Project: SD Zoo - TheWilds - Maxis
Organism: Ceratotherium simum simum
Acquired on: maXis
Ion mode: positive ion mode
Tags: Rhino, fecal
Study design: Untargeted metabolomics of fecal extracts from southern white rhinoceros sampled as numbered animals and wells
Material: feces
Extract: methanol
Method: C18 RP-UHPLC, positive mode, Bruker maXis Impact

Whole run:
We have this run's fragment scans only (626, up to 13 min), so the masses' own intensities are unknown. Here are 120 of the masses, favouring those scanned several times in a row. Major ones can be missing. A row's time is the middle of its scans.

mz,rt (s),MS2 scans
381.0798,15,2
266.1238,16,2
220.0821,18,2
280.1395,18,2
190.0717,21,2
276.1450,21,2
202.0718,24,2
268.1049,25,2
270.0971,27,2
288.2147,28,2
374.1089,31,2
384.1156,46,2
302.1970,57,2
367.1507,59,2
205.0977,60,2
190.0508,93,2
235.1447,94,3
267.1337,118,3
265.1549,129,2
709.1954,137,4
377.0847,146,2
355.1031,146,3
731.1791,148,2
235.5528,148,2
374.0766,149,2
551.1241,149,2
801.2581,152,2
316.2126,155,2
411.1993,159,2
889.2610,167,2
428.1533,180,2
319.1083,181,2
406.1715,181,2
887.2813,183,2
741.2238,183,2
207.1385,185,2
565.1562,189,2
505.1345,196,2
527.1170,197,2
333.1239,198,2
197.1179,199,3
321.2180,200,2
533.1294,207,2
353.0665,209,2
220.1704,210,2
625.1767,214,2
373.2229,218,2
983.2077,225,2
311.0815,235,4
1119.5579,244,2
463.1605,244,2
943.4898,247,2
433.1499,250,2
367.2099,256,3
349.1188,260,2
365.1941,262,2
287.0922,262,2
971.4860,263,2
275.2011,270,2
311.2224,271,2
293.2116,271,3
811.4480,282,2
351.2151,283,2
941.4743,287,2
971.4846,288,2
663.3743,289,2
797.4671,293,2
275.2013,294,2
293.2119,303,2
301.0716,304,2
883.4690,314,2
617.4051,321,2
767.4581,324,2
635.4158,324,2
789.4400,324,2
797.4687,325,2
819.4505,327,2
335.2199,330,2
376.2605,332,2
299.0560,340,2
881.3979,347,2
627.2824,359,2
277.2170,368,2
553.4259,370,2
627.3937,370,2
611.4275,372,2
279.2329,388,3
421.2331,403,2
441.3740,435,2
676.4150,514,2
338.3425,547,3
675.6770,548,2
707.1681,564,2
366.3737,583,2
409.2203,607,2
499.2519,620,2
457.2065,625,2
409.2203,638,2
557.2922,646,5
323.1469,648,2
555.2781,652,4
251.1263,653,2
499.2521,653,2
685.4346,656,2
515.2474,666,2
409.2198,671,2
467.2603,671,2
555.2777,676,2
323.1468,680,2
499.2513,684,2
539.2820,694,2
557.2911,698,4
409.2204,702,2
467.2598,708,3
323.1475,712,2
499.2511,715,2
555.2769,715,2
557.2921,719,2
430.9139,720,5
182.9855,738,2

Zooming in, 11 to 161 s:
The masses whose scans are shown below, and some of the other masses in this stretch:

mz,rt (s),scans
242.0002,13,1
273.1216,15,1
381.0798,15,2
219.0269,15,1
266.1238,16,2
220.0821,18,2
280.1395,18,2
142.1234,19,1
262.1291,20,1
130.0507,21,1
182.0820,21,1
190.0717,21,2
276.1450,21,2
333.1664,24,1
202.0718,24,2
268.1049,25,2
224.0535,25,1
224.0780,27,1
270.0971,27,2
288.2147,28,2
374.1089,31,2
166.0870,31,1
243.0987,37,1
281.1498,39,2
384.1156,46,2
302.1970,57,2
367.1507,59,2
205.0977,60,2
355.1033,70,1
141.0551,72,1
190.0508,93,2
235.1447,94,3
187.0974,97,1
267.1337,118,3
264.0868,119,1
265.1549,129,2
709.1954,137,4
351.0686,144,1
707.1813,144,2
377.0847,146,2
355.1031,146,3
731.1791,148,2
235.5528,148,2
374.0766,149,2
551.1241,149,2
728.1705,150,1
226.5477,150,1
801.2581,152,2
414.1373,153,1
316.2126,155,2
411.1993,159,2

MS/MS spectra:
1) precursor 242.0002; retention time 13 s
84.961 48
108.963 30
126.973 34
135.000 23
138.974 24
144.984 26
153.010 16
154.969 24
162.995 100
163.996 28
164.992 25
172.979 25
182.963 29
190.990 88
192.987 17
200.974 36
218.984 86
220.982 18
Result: Likely inorganic or metal-containing ion. (p = 0.80)

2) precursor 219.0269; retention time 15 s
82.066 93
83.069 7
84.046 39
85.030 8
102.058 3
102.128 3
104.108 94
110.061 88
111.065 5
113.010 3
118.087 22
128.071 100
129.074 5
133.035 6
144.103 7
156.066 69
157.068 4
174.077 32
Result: Likely inorganic or metal-containing ion. This scan alone may not settle the call. (p = 0.78)

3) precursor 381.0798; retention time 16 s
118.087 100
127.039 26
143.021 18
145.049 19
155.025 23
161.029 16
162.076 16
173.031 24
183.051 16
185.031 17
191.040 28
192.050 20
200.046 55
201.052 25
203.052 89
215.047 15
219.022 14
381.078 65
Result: Fragments with one fitting formula: 118.087 C5H12NO2+.

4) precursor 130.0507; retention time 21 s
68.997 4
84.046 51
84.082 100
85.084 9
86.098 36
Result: Composition C5H8NO3+; not identified further. May be an in-source fragment. Much of the strong signal is not assigned to this ion.

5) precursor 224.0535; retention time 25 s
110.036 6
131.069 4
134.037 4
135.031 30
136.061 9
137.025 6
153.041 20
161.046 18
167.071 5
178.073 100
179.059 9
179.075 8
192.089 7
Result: Ion formula probably C8H11NNaO5+. This ion alone may not settle the call. Much of the strong signal is not assigned to this ion.

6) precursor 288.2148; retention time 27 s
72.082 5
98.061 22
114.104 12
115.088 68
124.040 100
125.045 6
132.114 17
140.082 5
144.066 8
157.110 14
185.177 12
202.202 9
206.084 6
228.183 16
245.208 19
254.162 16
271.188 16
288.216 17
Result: C11H26N7O2+; most likely C11H25N7O2 as [M+H]+. No structure assigned. This scan alone may not settle the call. (p = 0.75).
Peaks:
  72.082: C4H10N+
  98.061: C5H8NO+
  115.088: C5H11N2O+
  124.040: C6H6NO2+
  132.114: C5H14N3O+
  140.082: C6H10N3O+
  185.177: C9H21N4+
  228.183: C10H22N5O+ (CH4N2O lost)
  245.208: C10H25N6O+ (HNCO lost)
  271.188: C11H23N6O2+ (NH3 lost)
  288.216: precursor

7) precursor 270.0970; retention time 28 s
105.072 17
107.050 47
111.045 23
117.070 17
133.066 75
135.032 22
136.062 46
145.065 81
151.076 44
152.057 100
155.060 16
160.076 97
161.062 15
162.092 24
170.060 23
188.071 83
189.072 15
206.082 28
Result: Ion formula probably C12H16NO6+. This scan alone may not settle the call. (p = 0.74).
Peaks:
  107.050: C7H7O+
  111.045: C6H7O2+
  117.070: C9H9+
  133.066: C9H9O+
  135.032: C7H5NO2+•
  136.062: C4H10NO4+
  145.065: C10H9O+
  151.076: C9H11O2+
  152.057: C4H10NO5+
  160.076: C10H10NO+
  161.062: C10H9O2+
  162.092: C10H12NO+
  170.060: C11H8NO+
  206.082: C11H12NO3+ (CH2O2 + H2O lost)
Candidates for C12H15NO6 [M+H]+, with the chance of each:
  0.10 NC(CC(O)(Cc1ccc(O)cc1)C(=O)O)C(=O)O
  0.90 something else

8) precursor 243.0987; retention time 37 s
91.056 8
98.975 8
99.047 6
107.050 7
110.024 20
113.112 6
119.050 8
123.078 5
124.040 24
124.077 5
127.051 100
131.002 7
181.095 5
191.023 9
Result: C10H15N2O5+; most likely C10H14N2O5 as [M+H]+. No structure assigned. (p = 0.87).
Peaks:
  107.050: C7H7O+
  110.024: C5H4NO2+
  119.050: C8H7O+
  124.040: C6H6NO2+
  124.077: C7H10NO+
  127.051: C5H7N2O2+
Candidates for C10H14N2O5 [M+H]+, with the chance of each:
  0.14 Thymidine, Cc1cn(C2CC(O)C(CO)O2)c(=O)[nH]c1=O
  0.03 5-Methyl-3-deoxyuridine, Cc1cn(C2OC(CO)CC2O)c(=O)[nH]c1=O
  0.83 something else

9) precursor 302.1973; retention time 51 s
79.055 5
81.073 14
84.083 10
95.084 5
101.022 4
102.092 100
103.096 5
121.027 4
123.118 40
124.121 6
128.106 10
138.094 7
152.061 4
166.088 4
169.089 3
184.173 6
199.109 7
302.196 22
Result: Ion formula probably C15H28NO5+. This scan alone may not settle the call. (p = 0.71).
Peaks:
  79.055: C6H7+
  102.092: C5H12NO+
  123.118: C9H15+
  302.196: precursor

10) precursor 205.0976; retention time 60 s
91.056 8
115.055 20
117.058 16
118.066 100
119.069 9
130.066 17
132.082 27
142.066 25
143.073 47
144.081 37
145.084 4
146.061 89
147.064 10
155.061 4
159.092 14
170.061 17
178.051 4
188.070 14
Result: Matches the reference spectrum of Tryptophan. Formula C11H12N2O2, ion [M+H]+, structure NC(Cc1c[nH]c2ccccc12)C(=O)O.
Peaks:
  91.056: C7H7+
  115.055: C9H7+ (C2H6N2O2 lost)
  117.058: C8H7N+•
  118.066: C8H8N+ (C3H5NO2 lost)
  130.066: C9H8N+ indolylmethyl (quinolinium)
  132.082: C9H10N+ (C2H3NO2 lost)
  142.066: C10H8N+ (CH5NO2 lost)
  143.073: C10H9N+•
  144.081: C10H10N+ (CH3NO2 lost)
  146.061: C9H8NO+ (C2H5NO lost)
  159.092: C10H11N2+ tryptophan immonium
  170.061: C11H8NO+ (H2O + NH3 lost)

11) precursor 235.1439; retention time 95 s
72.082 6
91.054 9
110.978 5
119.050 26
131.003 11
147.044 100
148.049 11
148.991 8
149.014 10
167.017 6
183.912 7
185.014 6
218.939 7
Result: Ion formula probably C13H19N2O2+. The call may need more than this one scan. (p = 0.61).
Peaks:
  72.082: C4H10N+
  91.054: C7H7+
  119.050: C8H7O+
  147.044: C9H7O2+ (C4H12N2 lost)

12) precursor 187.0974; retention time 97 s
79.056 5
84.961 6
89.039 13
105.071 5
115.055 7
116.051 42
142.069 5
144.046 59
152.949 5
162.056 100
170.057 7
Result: Fragments with one fitting formula: 116.051 C8H6N+.

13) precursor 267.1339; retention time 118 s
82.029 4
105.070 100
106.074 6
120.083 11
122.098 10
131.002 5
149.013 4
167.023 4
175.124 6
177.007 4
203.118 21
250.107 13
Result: Formula C13H18N2O4 ([M+H]+), rings plus double bonds: 6. No structure assigned.
Peaks:
  105.070: C8H9+
  122.098: C8H12N+
  175.124: C11H15N2+ (C2H4O4 lost)
  203.118: C12H15N2O+ (CH2O2 + H2O lost)

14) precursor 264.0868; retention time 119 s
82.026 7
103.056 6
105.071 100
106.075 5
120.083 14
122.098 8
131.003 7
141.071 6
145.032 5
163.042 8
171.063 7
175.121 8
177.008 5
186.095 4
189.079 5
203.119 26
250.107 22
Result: Fragments with one fitting formula: 105.071 C8H9+.

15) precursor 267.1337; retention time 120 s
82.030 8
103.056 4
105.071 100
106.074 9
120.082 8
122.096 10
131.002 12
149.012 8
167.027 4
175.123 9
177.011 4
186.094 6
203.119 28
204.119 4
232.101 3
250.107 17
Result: Mass differences fit CH2O2 + H2O to 203.119. Candidate ion formulas, none certain: C13H19N2O4+ 0.91. The first would be C13H18N2O4 as [M+H]+. If C13H19N2O4+: fragments: 203.119 C12H15N2O+, 175.123 C11H15N2+, 120.082 C8H10N+, 105.071 C8H9+, 82.030 C4H4NO+.

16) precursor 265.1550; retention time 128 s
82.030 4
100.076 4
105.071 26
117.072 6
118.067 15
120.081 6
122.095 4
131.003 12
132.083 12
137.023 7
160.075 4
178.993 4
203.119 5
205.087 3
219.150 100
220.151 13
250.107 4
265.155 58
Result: C14H21N2O3+; most likely C14H20N2O3 as [M+H]+. No structure assigned. (p = 0.84).
Peaks:
  82.030: C4H4NO+
  105.071: C8H9+
  120.081: C8H10N+
  137.023: C7H5O3+
  203.119: C12H15N2O+ (C2H6O2 lost)
  219.150: C13H19N2O+ (CH2O2 lost)
  265.155: precursor

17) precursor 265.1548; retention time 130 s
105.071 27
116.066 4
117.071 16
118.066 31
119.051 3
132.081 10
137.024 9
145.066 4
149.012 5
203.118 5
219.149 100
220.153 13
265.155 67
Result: C14H21N2O3+; most likely C14H20N2O3 as [M+H]+. No structure assigned. (p = 0.85).
Peaks:
  105.071: C8H9+
  117.071: C9H9+
  118.066: C8H8N+
  132.081: C9H10N+
  137.024: C7H5O3+
  219.149: C13H19N2O+ (CH2O2 lost)
  265.155: precursor

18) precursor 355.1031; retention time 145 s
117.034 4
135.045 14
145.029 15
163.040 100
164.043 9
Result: Neutral formula C16H18O9 ([M+H]+); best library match Chlorogenic Acid, SMILES C(=O)(O)C1(O)CC(O)C(O)C(OC(=O)C=Cc2ccc(O)c(O)c2)C1. Alternative with the same formula: Cryptochlorogenic acid (O=C(C=Cc1ccc(O)c(O)c1)OC1C(O)CC(O)(C(=O)O)CC1O). Class: Organooxygen compounds.
Peaks:
  117.034: C8H5O+
  135.045: C8H7O2+
  145.029: C9H5O2+
  163.040: C9H7O3+

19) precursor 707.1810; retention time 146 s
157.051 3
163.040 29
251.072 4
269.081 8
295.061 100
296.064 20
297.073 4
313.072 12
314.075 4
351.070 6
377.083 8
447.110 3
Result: C32H35O18+; most likely C32H34O18 as [M+H]+. No structure assigned. (p = 0.81). Likely class: Aryltetralin lignans.
Peaks:
  163.040: C9H7O3+
  269.081: C16H13O4+
  295.061: C17H11O5+
  313.072: C17H13O6+
  377.083: C25H13O4+
Candidates for C32H34O18 [M+H]+, with the chance of each:
  0.50 O=C(OC1CC(O)(C(=O)O)CC(O)C1O)C1=Cc2cc(O)c(O)cc2C(c2ccc(O)c(O)c2)C1C(=O)OC1CC(O)(C(=O)O)CC(O)C1O
  0.04 O=C(C=Cc1cc(O)c2c(c1)C(c1ccc(O)c(O)c1)C(C(=O)OC1CC(O)(C(=O)O)CC(O)C1O)O2)OC1CC(O)(C(=O)O)CC(O)C1O
  0.04 O=C(C=Cc1ccc(O)c2c1C(C(=O)OC1CC(O)(C(=O)O)CC(O)C1O)C(c1ccc(O)c(O)c1)O2)OC1CC(O)(C(=O)O)CC(O)C1O
  0.03 O=C(C=Cc1cc(O)c2c(c1)C(C(=O)OC1CC(O)(C(=O)O)CC(O)C1O)C(c1ccc(O)c(O)c1)O2)OC1CC(O)(C(=O)O)CC(O)C1O
  0.39 something else

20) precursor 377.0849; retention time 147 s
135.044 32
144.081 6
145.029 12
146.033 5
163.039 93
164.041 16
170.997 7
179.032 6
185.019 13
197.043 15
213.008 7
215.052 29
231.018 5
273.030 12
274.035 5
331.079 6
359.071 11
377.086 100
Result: Appears at about the same time as scan 18, and together they fit one molecule, C16H18O9, as [M+H]+ there and [M+Na]+ here. Tentatively Chlorogenic Acid, O=C(C=Cc1ccc(O)c(O)c1)OC1CC(O)(C(=O)O)CC(O)C1O (C16H18O9, [M+Na]+). (p = 0.54).
Peaks:
  135.044: C8H7O2+
  145.029: C9H5O2+
  163.039: C9H7O3+
  179.032: C7H8NaO4+
  197.043: C7H10NaO5+
  377.086: precursor
Candidates for C16H18O9 [M+Na]+, with the chance of each:
  0.54 Chlorogenic Acid, O=C(C=Cc1ccc(O)c(O)c1)OC1CC(O)(C(=O)O)CC(O)C1O
  0.13 Cryptochlorogenic acid, O=C(C=Cc1ccc(O)c(O)c1)OC1C(O)CC(O)(C(=O)O)CC1O
  0.05 1-Caffeoylquinic acid, O=C(C=Cc1ccc(O)c(O)c1)OC1(C(=O)O)CC(O)C(O)C(O)C1
  0.28 something else

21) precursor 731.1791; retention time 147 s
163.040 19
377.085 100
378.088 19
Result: Elutes with scan 18, and the two masses fit one molecule, C16H18O9, as [M+H]+ there and [2M+Na]+ here. So this ion is probably C32H36NaO18+.
Peaks:
  163.040: C9H7O3+

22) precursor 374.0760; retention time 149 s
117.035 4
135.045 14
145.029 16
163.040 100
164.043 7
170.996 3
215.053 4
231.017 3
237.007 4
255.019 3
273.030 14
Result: Candidate ion formulas, none certain: C13H17N3O8P+ 0.40.

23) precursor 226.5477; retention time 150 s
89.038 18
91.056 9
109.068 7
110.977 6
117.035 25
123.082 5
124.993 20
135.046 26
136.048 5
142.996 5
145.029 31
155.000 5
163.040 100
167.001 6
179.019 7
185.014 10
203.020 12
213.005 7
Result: Unassigned.

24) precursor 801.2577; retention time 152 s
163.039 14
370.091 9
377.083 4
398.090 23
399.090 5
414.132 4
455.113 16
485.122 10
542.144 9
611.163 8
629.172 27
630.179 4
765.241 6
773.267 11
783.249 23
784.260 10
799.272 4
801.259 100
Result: Mass differences fit H2O to 783.249, CO to 773.267, 2 H2O to 765.241.

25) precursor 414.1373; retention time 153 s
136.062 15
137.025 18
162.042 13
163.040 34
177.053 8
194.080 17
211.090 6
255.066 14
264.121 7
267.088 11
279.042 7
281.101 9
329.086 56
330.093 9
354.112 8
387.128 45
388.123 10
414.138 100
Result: Ion formula probably C16H25NNaO10+. This ion alone may not settle the call. (p = 0.76).
Peaks:
  137.025: C7H5O3+
  163.040: C9H7O3+
  177.053: C8H10NaO3+
  194.080: C8H13NNaO3+
  264.121: C12H19NNaO4+
  267.088: C13H15O6+
  281.101: C12H18NaO6+
  329.086: C12H18NaO9+ (C4H7NO lost)
  387.128: C15H24NaO10+ (HCN lost)
  388.123: C14H23NNaO10+ (C2H2 lost)
  414.138: precursor

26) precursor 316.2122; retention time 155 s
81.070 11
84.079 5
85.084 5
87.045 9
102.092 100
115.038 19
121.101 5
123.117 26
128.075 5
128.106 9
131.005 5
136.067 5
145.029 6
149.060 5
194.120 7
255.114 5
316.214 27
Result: C16H30NO5+; most likely C16H29NO5 as [M+H]+. No structure assigned. (p = 0.87).
Peaks:
  81.070: C6H9+
  87.045: C4H7O2+
  102.092: C5H12NO+
  121.101: C9H13+
  123.117: C9H15+
  145.029: C9H5O2+
  149.060: C9H9O2+
  316.214: precursor
Candidates for C16H29NO5 [M+H]+, with the chance of each:
  0.11 COC(=O)CCC(=O)OCCN1C(C)(C)CC(O)CC1(C)C
  0.03 CC1(C)CC(OC(=O)CCCC(=O)O)CC(C)(C)N1CCO (in silico)
  0.03 COC(=O)CCC(=O)OC1CC(C)(C)N(CCO)C(C)(C)C1 (in silico)
  0.83 something else

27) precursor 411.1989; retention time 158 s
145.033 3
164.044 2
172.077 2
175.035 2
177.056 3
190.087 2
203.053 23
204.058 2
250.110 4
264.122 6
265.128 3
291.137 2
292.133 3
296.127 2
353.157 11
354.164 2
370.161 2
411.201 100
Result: Ion formula probably C19H32NaO8+. This scan alone may not settle the call. (p = 0.75).
Peaks:
  177.056: C10H9O3+
  203.053: C6H12NaO6+
  292.133: C16H20O5+•
  411.201: precursor

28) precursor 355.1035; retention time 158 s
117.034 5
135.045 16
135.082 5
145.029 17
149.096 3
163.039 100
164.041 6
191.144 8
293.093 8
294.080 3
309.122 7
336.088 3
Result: Tentative: Chlorogenic Acid (C16H18O9, [M+H]+), O=C(C=Cc1ccc(O)c(O)c1)OC1CC(O)(C(=O)O)CC(O)C1O, or a close isomer. Alternative with the same formula: Cryptochlorogenic acid (O=C(C=Cc1ccc(O)c(O)c1)OC1C(O)CC(O)(C(=O)O)CC1O). Compound class: Organic oxygen compounds / Organooxygen compounds.
Peaks:
  117.034: C8H5O+
  135.045: C8H7O2+
  145.029: C9H5O2+
  163.039: C9H7O3+

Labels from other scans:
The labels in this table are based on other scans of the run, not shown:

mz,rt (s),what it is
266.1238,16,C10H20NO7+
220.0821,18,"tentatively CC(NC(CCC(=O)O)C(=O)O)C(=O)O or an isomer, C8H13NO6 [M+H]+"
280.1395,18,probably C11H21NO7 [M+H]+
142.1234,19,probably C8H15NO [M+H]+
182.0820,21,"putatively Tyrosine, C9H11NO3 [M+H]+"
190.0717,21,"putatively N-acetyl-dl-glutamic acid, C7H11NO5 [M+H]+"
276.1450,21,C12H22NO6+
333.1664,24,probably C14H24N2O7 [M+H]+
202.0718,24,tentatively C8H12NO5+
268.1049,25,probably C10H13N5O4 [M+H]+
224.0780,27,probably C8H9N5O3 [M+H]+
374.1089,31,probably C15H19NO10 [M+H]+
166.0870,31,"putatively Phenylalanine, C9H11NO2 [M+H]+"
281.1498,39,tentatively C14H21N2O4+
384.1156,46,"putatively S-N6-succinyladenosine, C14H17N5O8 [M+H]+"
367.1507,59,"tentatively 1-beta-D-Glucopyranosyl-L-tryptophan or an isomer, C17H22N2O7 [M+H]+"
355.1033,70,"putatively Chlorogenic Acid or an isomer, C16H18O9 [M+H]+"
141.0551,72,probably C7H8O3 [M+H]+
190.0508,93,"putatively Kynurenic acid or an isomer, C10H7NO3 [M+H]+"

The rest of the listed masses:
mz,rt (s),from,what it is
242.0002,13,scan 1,probably an inorganic or metal-containing ion
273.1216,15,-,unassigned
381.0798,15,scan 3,unassigned
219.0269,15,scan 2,probably an inorganic or metal-containing ion
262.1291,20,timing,probably [M+H-H2O]+ of the molecule that gives 280.1395 (C11H21NO7)
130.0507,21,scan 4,probably C5H8NO3+ (the spectrum may be mixed)
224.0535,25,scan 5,tentatively C8H11NNaO5+ (the spectrum may be mixed)
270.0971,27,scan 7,tentatively C12H16NO6+
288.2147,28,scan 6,probably C11H25N7O2 [M+H]+
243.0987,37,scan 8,probably C10H14N2O5 [M+H]+
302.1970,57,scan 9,tentatively C15H28NO5+
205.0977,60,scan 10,"putatively Tryptophan, C11H12N2O2 [M+H]+"
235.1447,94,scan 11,tentatively C13H19N2O2+
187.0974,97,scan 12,unassigned
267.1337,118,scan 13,probably C13H18N2O4 [M+H]+
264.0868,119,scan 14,unassigned
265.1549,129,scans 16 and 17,probably C14H20N2O3 [M+H]+
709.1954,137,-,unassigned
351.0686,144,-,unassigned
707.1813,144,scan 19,probably C32H34O18 [M+H]+
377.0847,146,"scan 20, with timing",probably [M+Na]+ of the molecule that gives 355.1031 (putatively Chlorogenic Acid or an isomer)
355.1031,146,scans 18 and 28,"putatively Chlorogenic Acid or an isomer, C16H18O9 [M+H]+"
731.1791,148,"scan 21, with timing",probably [2M+Na]+ of the molecule that gives 355.1031 (putatively Chlorogenic Acid or an isomer)
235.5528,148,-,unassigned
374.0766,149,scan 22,unassigned
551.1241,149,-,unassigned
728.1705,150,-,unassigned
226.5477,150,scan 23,unassigned
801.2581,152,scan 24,unassigned
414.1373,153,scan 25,tentatively C16H25NNaO10+
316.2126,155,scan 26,probably C16H29NO5 [M+H]+
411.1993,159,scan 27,tentatively C19H32NaO8+

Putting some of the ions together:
- At 18 s, 2 masses probably come from one molecule, C11H21NO7: 280.1395 [M+H]+ and 262.1291 [M+H-H2O]+.
- At 146 s, 3 masses probably come from one molecule, putatively Chlorogenic Acid or an isomer (C16H18O9): 355.1031 [M+H]+, 377.0847 [M+Na]+ and 731.1791 [2M+Na]+.